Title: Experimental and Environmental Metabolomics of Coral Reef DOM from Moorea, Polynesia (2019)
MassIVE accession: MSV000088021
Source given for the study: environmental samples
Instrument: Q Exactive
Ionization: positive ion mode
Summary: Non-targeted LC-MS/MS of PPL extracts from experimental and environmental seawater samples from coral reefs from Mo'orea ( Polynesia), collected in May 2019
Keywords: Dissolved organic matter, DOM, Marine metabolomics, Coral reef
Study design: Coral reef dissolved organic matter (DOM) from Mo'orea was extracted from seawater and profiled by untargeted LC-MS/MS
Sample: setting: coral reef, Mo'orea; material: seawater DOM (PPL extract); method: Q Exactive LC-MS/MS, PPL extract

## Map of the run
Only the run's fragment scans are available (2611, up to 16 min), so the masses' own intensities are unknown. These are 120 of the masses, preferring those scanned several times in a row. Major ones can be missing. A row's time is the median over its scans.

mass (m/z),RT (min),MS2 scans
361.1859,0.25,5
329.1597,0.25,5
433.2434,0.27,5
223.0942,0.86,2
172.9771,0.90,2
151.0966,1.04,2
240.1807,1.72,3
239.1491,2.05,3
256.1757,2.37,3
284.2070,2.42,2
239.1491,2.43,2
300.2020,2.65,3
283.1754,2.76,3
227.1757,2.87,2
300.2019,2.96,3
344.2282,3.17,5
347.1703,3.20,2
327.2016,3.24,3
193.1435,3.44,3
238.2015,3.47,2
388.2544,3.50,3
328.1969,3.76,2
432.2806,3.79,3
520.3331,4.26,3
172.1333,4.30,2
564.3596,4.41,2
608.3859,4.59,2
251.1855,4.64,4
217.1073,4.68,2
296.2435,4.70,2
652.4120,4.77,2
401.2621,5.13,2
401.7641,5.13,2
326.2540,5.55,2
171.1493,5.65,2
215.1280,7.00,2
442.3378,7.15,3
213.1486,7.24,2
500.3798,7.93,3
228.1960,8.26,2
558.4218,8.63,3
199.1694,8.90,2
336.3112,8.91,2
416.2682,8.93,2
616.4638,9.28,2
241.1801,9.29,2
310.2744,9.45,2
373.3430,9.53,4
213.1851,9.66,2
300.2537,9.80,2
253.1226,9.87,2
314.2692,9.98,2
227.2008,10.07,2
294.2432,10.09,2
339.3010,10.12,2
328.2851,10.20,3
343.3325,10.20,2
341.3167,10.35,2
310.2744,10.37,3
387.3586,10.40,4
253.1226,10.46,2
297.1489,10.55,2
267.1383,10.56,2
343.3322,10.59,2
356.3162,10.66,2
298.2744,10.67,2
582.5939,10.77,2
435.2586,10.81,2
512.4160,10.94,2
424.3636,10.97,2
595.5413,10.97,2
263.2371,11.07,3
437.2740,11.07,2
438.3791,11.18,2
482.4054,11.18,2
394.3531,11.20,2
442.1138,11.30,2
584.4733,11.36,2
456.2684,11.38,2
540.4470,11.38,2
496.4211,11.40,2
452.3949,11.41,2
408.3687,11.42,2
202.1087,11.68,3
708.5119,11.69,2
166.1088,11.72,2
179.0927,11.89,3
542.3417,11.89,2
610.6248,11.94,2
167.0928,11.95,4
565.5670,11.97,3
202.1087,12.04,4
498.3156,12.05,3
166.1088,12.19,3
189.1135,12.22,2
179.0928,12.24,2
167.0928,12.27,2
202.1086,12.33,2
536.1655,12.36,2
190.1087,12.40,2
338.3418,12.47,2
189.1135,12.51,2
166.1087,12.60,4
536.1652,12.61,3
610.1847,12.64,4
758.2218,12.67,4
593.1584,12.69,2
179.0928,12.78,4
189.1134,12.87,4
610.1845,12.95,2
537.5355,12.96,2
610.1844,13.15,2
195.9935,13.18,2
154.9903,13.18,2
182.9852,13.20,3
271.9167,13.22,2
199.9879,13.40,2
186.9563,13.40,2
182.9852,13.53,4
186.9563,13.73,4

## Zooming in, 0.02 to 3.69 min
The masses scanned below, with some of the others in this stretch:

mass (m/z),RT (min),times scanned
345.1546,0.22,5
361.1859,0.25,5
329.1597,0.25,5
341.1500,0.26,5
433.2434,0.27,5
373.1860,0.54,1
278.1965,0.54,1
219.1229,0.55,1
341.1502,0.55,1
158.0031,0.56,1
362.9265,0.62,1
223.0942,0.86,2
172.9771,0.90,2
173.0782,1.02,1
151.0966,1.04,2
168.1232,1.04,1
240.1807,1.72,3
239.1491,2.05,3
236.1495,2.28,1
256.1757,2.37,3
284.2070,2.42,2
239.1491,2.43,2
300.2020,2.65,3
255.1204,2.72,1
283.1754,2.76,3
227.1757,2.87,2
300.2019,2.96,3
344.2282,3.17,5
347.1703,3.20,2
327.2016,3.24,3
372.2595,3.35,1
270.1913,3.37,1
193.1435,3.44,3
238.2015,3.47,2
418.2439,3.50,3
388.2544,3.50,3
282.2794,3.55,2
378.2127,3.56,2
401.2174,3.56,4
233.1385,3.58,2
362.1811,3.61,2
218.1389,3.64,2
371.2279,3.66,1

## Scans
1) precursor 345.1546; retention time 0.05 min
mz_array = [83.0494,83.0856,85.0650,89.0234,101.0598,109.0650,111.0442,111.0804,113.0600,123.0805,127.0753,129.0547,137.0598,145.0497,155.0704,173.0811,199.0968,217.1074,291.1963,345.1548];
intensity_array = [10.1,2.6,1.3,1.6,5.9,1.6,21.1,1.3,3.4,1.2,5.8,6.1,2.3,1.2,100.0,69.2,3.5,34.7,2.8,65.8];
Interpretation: Ion formula C16H25O8+; adduct and structure open. Confidence 0.99.
Annotated peaks: 345.1548: C16H25O8+ (precursor); 217.1074: C10H17O5+; 173.0811: C8H13O4+; 155.0704: C8H11O3+; 129.0547: C6H9O3+; 127.0753: C7H11O2+; 111.0442: C6H7O2+; 101.0598: C5H9O2+; 83.0494: C5H7O+

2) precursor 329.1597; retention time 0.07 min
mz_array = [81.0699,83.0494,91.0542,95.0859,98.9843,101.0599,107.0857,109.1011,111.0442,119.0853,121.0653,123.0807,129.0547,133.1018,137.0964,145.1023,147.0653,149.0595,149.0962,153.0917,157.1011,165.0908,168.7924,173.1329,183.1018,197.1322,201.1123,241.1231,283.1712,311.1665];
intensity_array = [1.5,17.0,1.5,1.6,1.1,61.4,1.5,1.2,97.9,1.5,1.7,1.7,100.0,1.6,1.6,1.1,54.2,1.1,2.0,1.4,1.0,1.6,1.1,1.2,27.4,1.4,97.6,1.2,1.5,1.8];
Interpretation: Ion formula C16H25O7+; adduct and structure open. Confidence 0.99.
Ranked candidates for C16H26O8 [M+H-H2O]+: 6-[4-(5-carboxypentanoyloxy)butoxy]-6-oxohexanoic acid, O=C(O)CCCCC(=O)OCCCCOC(=O)CCCCC(=O)O 17%; 6-[3-(5-carboxypentanoyloxy)butoxy]-6-oxohexanoic acid, CC(CCOC(=O)CCCCC(=O)O)OC(=O)CCCCC(=O)O 12%; CC(COC(=O)CCCCC(=O)O)COC(=O)CCCCC(=O)O 12%; something else 59%
Annotated peaks: 201.1123: C10H17O4+; 183.1018: C10H15O3+; 147.0653: C6H11O4+; 129.0547: C6H9O3+; 111.0442: C6H7O2+; 101.0599: C5H9O2+; 83.0494: C5H7O+

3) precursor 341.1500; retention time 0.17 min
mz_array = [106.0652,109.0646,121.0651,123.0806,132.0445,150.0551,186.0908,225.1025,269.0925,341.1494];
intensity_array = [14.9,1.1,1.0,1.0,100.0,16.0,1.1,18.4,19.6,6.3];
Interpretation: Ion formula C19H21N2O4+; adduct and structure open. Confidence 0.99.
Annotated peaks: 341.1494: C19H21N2O4+ (precursor); 269.0925: C15H13N2O3+; 225.1025: C14H13N2O+; 150.0551: C8H8NO2+; 132.0445: C8H6NO+; 106.0652: C7H8N+

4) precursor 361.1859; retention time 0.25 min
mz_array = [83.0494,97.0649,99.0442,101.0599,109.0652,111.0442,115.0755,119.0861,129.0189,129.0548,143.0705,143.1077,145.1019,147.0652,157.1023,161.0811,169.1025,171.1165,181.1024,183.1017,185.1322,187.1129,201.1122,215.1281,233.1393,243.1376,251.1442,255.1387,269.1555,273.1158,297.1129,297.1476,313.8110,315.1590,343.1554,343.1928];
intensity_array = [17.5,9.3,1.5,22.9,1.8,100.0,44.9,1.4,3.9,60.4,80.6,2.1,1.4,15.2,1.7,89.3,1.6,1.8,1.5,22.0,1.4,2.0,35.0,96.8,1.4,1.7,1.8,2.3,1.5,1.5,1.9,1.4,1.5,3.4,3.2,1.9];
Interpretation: C17H29O8+; most likely C17H28O8 as [M+H]+. No structure assigned. Confidence 0.97.
Annotated peaks: 215.1281: C11H19O4+; 201.1122: C10H17O4+; 183.1017: C10H15O3+; 161.0811: C7H13O4+; 147.0652: C6H11O4+; 143.0705: C7H11O3+; 129.0548: C6H9O3+; 115.0755: C6H11O2+; 111.0442: C6H7O2+; 101.0599: C5H9O2+; 97.0649: C6H9O+; 83.0494: C5H7O+

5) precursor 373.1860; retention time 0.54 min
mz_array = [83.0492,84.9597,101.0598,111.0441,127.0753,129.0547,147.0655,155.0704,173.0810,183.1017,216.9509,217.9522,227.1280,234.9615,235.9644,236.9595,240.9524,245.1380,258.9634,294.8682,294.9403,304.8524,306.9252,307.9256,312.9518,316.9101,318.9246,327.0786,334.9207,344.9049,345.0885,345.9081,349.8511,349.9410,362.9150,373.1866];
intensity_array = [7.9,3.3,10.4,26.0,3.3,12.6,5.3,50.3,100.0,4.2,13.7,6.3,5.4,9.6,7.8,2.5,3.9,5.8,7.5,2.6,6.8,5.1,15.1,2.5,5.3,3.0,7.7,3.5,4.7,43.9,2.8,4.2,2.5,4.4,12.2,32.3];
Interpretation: C18H29O8+; most likely C18H28O8 as [M+H]+. No structure assigned. Confidence 0.80.
Ranked candidates for C18H28O8 [M+H]+: O=C1CCCCC(=O)OCCOC(=O)CCCCC(=O)OCCCCO1 (in silico) 12%; O=C1CCCCC(=O)OCCCCOC(=O)CCC(=O)OCCCCO1 (in silico) 3%; something else 85%
Annotated peaks: 373.1866: C18H29O8+ (precursor); 245.1380: C12H21O5+; 227.1280: C12H19O4+; 183.1017: C10H15O3+; 173.0810: C8H13O4+; 155.0704: C8H11O3+; 147.0655: C6H11O4+; 129.0547: C6H9O3+; 111.0441: C6H7O2+; 101.0598: C5H9O2+; 83.0492: C5H7O+

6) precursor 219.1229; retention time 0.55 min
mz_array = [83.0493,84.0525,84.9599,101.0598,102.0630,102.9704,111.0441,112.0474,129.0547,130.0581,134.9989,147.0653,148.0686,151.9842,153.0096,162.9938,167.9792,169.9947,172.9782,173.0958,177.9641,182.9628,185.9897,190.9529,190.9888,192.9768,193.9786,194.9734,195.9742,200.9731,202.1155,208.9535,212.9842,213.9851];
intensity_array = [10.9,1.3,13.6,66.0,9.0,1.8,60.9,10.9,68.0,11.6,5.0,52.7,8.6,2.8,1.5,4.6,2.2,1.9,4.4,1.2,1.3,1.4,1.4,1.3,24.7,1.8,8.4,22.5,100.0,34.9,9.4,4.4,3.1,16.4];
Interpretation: C10H19O5+; most likely C10H18O5 as [M+H]+. No structure assigned. Confidence 0.97.
Ranked candidates for C10H18O5 [M+H]+: 6-(2-hydroxybutoxy)-6-oxohexanoic acid, CCC(O)COC(=O)CCCCC(=O)O 23%; 6-(1-hydroxybutan-2-yloxy)-6-oxohexanoic acid, CCC(CO)OC(=O)CCCCC(=O)O 4%; 6-(3-hydroxybutoxy)-6-oxohexanoic acid, CC(O)CCOC(=O)CCCCC(=O)O 4%; AA-BD linear, O=C(O)CCCCC(=O)OCCCCO 3%; something else 66%
Annotated peaks: 147.0653: C6H11O4+; 129.0547: C6H9O3+; 111.0441: C6H7O2+; 101.0598: C5H9O2+; 83.0493: C5H7O+

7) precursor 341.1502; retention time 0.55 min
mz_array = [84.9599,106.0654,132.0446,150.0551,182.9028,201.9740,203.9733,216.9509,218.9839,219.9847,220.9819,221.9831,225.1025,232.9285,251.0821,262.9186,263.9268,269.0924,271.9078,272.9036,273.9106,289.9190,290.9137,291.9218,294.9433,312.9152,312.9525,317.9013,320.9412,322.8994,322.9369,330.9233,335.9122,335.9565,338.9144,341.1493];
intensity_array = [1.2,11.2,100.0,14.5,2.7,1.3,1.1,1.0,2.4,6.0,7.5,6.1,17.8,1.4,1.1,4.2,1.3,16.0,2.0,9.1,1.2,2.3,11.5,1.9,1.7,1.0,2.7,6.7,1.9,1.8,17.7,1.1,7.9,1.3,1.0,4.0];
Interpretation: Ion formula probably C19H21N2O4+. Confidence 0.55.
Annotated peaks: 341.1493: C19H21N2O4+ (precursor); 269.0924: C15H13N2O3+; 225.1025: C14H13N2O+; 150.0551: C8H8NO2+; 132.0446: C8H6NO+; 106.0654: C7H8N+

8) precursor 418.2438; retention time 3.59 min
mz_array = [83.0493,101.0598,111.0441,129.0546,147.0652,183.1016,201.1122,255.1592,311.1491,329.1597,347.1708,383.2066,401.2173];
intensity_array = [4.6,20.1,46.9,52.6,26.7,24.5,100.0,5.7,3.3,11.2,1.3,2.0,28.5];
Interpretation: C20H32O8, [M+NH4]+: (AA-BD)2 cylic or an isomer (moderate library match). O=C1CCCCC(=O)OCCCCOC(=O)CCCCC(=O)OCCCCO1.
Annotated peaks: 401.2173: C20H33O8+; 255.1592: C14H23O4+; 201.1122: C10H17O4+; 183.1016: C10H15O3+; 147.0652: C6H11O4+; 129.0546: C6H9O3+; 111.0441: C6H7O2+; 101.0598: C5H9O2+; 83.0493: C5H7O+

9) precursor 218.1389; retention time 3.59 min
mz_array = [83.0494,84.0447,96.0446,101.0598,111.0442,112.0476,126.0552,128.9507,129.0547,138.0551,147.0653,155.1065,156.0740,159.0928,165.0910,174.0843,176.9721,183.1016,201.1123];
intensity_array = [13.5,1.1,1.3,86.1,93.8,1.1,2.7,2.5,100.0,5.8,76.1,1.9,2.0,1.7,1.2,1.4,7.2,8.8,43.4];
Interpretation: Ion formula C10H20NO4+; adduct and structure open. Confidence 1.00.
Annotated peaks: 201.1123: C10H17O4+; 183.1016: C10H15O3+; 147.0653: C6H11O4+; 129.0547: C6H9O3+; 111.0442: C6H7O2+; 101.0598: C5H9O2+; 83.0494: C5H7O+

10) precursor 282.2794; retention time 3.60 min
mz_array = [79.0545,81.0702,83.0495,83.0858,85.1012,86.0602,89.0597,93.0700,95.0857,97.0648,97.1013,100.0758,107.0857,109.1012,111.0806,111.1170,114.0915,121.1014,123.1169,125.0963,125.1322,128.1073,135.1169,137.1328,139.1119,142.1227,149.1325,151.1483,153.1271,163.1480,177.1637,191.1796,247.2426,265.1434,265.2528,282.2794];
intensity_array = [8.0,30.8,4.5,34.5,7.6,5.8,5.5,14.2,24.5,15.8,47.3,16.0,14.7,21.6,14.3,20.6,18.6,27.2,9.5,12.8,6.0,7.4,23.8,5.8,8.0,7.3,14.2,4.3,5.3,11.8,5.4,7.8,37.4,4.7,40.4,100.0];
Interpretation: FA 18:1 amide, C18H35NO, [M+H]+ (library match). (fatty acid amide).
Annotated peaks: 282.2794: C18H36NO+ (precursor); 265.2528: C18H33O+; 247.2426: C18H31+; 153.1271: C10H17O+; 151.1483: C11H19+; 149.1325: C11H17+; 142.1227: C8H16NO+; 139.1119: C9H15O+; 137.1328: C10H17+; 135.1169: C10H15+; 128.1073: C7H14NO+; 125.1322: C9H17+; 125.0963: C8H13O+; 123.1169: C9H15+; 121.1014: C9H13+; 114.0915: C6H12NO+; 111.1170: C8H15+; 111.0806: C7H11O+; 109.1012: C8H13+; 107.0857: C8H11+; 100.0758: C5H10NO+; 97.1013: C7H13+; 97.0648: C6H9O+; 95.0857: C7H11+; 93.0700: C7H9+; 86.0602: C4H8NO+; 85.1012: C6H13+; 83.0858: C6H11+; 83.0495: C5H7O+; 81.0702: C6H9+

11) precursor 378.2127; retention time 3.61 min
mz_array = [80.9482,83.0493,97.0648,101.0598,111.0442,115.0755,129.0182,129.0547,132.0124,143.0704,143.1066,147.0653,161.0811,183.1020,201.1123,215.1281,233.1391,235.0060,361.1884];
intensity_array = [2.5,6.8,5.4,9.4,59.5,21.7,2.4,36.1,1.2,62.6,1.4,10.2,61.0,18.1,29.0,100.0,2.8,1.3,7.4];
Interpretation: C17H32NO8+; most likely C17H28O8 as [M+NH4]+. No structure assigned. Confidence 1.00. Class: Carboxylic acids and derivatives.
Ranked candidates for C17H28O8 [M+NH4]+: COC(=O)CCCCC(=O)OCCCCOC(=O)CCCCC(=O)O (in silico) 7%; O=C(O)CCCCCC(=O)OCCCCOC(=O)CCCCC(=O)O (in silico) 4%; something else 89%
Annotated peaks: 215.1281: C11H19O4+; 201.1123: C10H17O4+; 183.1020: C10H15O3+; 161.0811: C7H13O4+; 147.0653: C6H11O4+; 143.0704: C7H11O3+; 129.0547: C6H9O3+; 115.0755: C6H11O2+; 111.0442: C6H7O2+; 101.0598: C5H9O2+; 97.0648: C6H9O+; 83.0493: C5H7O+

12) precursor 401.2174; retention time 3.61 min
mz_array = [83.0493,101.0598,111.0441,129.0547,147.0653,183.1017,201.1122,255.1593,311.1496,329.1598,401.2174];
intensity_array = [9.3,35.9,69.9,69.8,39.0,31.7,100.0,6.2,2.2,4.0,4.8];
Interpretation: Ion formula C20H33O8+; adduct and structure open. Confidence 1.00. Class: Carboxylic acids and derivatives.
Annotated peaks: 401.2174: C20H33O8+ (precursor); 329.1598: C16H25O7+; 255.1593: C14H23O4+; 201.1122: C10H17O4+; 183.1017: C10H15O3+; 147.0653: C6H11O4+; 129.0547: C6H9O3+; 111.0441: C6H7O2+; 101.0598: C5H9O2+; 83.0493: C5H7O+

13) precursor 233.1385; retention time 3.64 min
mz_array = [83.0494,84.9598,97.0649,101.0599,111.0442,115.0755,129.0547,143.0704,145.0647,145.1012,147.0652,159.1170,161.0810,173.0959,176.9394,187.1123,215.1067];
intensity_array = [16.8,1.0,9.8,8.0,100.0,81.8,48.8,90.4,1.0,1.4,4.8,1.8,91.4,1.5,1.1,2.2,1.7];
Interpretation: C11H21O5+; most likely C11H20O5 as [M+H]+. No structure assigned. Confidence 1.00.
Ranked candidates for C11H20O5 [M+H]+: 6-O-(4-hydroxybutyl) 1-O-methyl hexanedioate, COC(=O)CCCCC(=O)OCCCCO 15%; 7-(4-hydroxybutoxy)-7-oxoheptanoic acid, O=C(O)CCCCCC(=O)OCCCCO 15%; neopentyl glycol adipate, CC(C)(CO)COC(=O)CCCCC(=O)O 3%; something else 67%
Annotated peaks: 161.0810: C7H13O4+; 147.0652: C6H11O4+; 143.0704: C7H11O3+; 129.0547: C6H9O3+; 115.0755: C6H11O2+; 111.0442: C6H7O2+; 101.0599: C5H9O2+; 97.0649: C6H9O+; 83.0494: C5H7O+

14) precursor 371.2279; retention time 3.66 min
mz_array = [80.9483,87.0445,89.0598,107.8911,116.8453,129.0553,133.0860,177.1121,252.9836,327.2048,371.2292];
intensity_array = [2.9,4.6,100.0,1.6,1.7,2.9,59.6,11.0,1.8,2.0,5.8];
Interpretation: Best structure, with high confidence: Octaethylene glycol, OCCOCCOCCOCCOCCOCCOCCOCCO (C16H34O9, [M+H]+). Confidence 0.92. Class: Organooxygen compounds.
Ranked candidates for C16H34O9 [M+H]+: Octaethylene glycol, OCCOCCOCCOCCOCCOCCOCCOCCO 92%; something else 8%
Annotated peaks: 371.2292: C16H35O9+ (precursor); 177.1121: C8H17O4+ from *CCOCCOCCOCCO; 133.0860: C6H13O3+ from *CCOCCOCCO; 89.0598: C4H9O2+ from *CCOCCO; 87.0445: C4H7O2+

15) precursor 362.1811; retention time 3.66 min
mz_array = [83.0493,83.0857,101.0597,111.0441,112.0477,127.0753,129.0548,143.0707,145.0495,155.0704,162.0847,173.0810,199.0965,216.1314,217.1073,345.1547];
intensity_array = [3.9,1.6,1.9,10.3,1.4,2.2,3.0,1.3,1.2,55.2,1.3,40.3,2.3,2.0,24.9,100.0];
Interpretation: C16H28NO8+; most likely C16H24O8 as [M+NH4]+. No structure assigned. Confidence 0.99. Class: Carboxylic acids and derivatives.
Ranked candidates for C16H24O8 [M+NH4]+: 1,4,11,14-tetraoxacycloicosane-5,10,15,20-tetrone, O=C1CCCCC(=O)OCCOC(=O)CCCCC(=O)OCCO1 44%; 1,6,11,16-tetraoxacycloicosane-2,5,12,15-tetrone, O=C1CCC(=O)OCCCCOC(=O)CCC(=O)OCCCCO1 3%; something else 53%
Annotated peaks: 345.1547: C16H25O8+; 217.1073: C10H17O5+; 173.0810: C8H13O4+; 155.0704: C8H11O3+; 111.0441: C6H7O2+

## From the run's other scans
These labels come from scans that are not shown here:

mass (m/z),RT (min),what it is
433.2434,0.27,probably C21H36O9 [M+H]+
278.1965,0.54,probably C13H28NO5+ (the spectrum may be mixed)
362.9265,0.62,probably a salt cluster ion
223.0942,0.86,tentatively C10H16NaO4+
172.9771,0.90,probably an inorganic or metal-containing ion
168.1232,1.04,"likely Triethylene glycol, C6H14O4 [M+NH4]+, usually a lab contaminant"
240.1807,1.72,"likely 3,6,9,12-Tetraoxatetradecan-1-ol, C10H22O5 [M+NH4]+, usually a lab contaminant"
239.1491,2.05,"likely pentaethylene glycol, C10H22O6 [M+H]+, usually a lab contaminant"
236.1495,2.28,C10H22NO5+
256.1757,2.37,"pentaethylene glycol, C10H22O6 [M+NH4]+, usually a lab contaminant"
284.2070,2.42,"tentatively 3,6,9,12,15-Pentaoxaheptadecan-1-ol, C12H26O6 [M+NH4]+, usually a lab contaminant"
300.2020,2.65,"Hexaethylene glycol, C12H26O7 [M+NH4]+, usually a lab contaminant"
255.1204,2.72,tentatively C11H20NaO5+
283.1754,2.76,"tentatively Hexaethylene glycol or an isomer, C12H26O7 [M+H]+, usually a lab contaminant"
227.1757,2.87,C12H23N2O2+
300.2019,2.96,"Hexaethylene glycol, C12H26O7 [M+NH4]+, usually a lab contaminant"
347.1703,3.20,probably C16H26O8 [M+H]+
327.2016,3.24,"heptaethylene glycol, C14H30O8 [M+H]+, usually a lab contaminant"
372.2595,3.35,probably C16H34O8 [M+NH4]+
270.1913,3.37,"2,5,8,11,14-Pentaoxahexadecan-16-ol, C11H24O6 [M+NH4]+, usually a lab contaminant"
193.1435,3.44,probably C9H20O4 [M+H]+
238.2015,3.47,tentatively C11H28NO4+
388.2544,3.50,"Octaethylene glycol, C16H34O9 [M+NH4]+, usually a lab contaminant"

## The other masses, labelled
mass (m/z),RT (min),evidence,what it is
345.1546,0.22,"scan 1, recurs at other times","C16H25O8+ (perhaps background, or a peak's tail)"
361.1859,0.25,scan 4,probably C17H28O8 [M+H]+
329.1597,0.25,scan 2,C16H25O7+
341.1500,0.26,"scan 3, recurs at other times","C19H21N2O4+ (perhaps background, or a peak's tail)"
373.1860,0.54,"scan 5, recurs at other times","probably C18H28O8 [M+H]+ (perhaps background, or a peak's tail)"
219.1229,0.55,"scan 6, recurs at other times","probably C10H18O5 [M+H]+ (perhaps background, or a peak's tail)"
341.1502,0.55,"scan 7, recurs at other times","tentatively C19H21N2O4+ (perhaps background, or a peak's tail)"
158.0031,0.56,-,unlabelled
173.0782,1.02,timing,"probably [M+Na]+ of the molecule that gives 168.1232 (likely Triethylene glycol), usually a lab contaminant"
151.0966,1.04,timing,"probably [M+H]+ of the molecule that gives 168.1232 (likely Triethylene glycol), usually a lab contaminant"
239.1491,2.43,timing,"probably [M+H]+ of the molecule that gives 256.1757 (pentaethylene glycol), usually a lab contaminant"
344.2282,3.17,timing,"probably [M+NH4]+ of the molecule that gives 327.2016 (heptaethylene glycol), usually a lab contaminant"
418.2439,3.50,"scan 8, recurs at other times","tentatively (AA-BD)2 cylic or an isomer, C20H32O8 [M+NH4]+, usually a lab contaminant (perhaps background, or a peak's tail)"
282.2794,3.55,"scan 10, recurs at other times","putatively FA 18:1 amide, C18H35NO [M+H]+, usually a lab contaminant (perhaps background, or a peak's tail)"
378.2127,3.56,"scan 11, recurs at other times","probably C17H28O8 [M+NH4]+ (perhaps background, or a peak's tail)"
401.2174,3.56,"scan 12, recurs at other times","C20H33O8+ (perhaps background, or a peak's tail)"
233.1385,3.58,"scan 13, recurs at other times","probably C11H20O5 [M+H]+ (perhaps background, or a peak's tail)"
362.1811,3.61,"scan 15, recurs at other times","probably C16H24O8 [M+NH4]+ (perhaps background, or a peak's tail)"
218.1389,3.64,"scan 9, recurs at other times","C10H20NO4+ (perhaps background, or a peak's tail)"
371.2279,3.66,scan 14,"Octaethylene glycol, C16H34O9 [M+H]+, usually a lab contaminant"

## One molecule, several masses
- At 1.04 min, 3 masses probably come from one molecule, likely Triethylene glycol (C6H14O4), usually a lab contaminant: 168.1232 [M+NH4]+, 151.0966 [M+H]+ and 173.0782 [M+Na]+.
- At 2.37 min, 2 masses probably come from one molecule, pentaethylene glycol (C10H22O6), usually a lab contaminant: 256.1757 [M+NH4]+ and 239.1491 [M+H]+.
- At 3.24 min, 2 masses probably come from one molecule, heptaethylene glycol (C14H30O8), usually a lab contaminant: 327.2016 [M+H]+ and 344.2282 [M+NH4]+.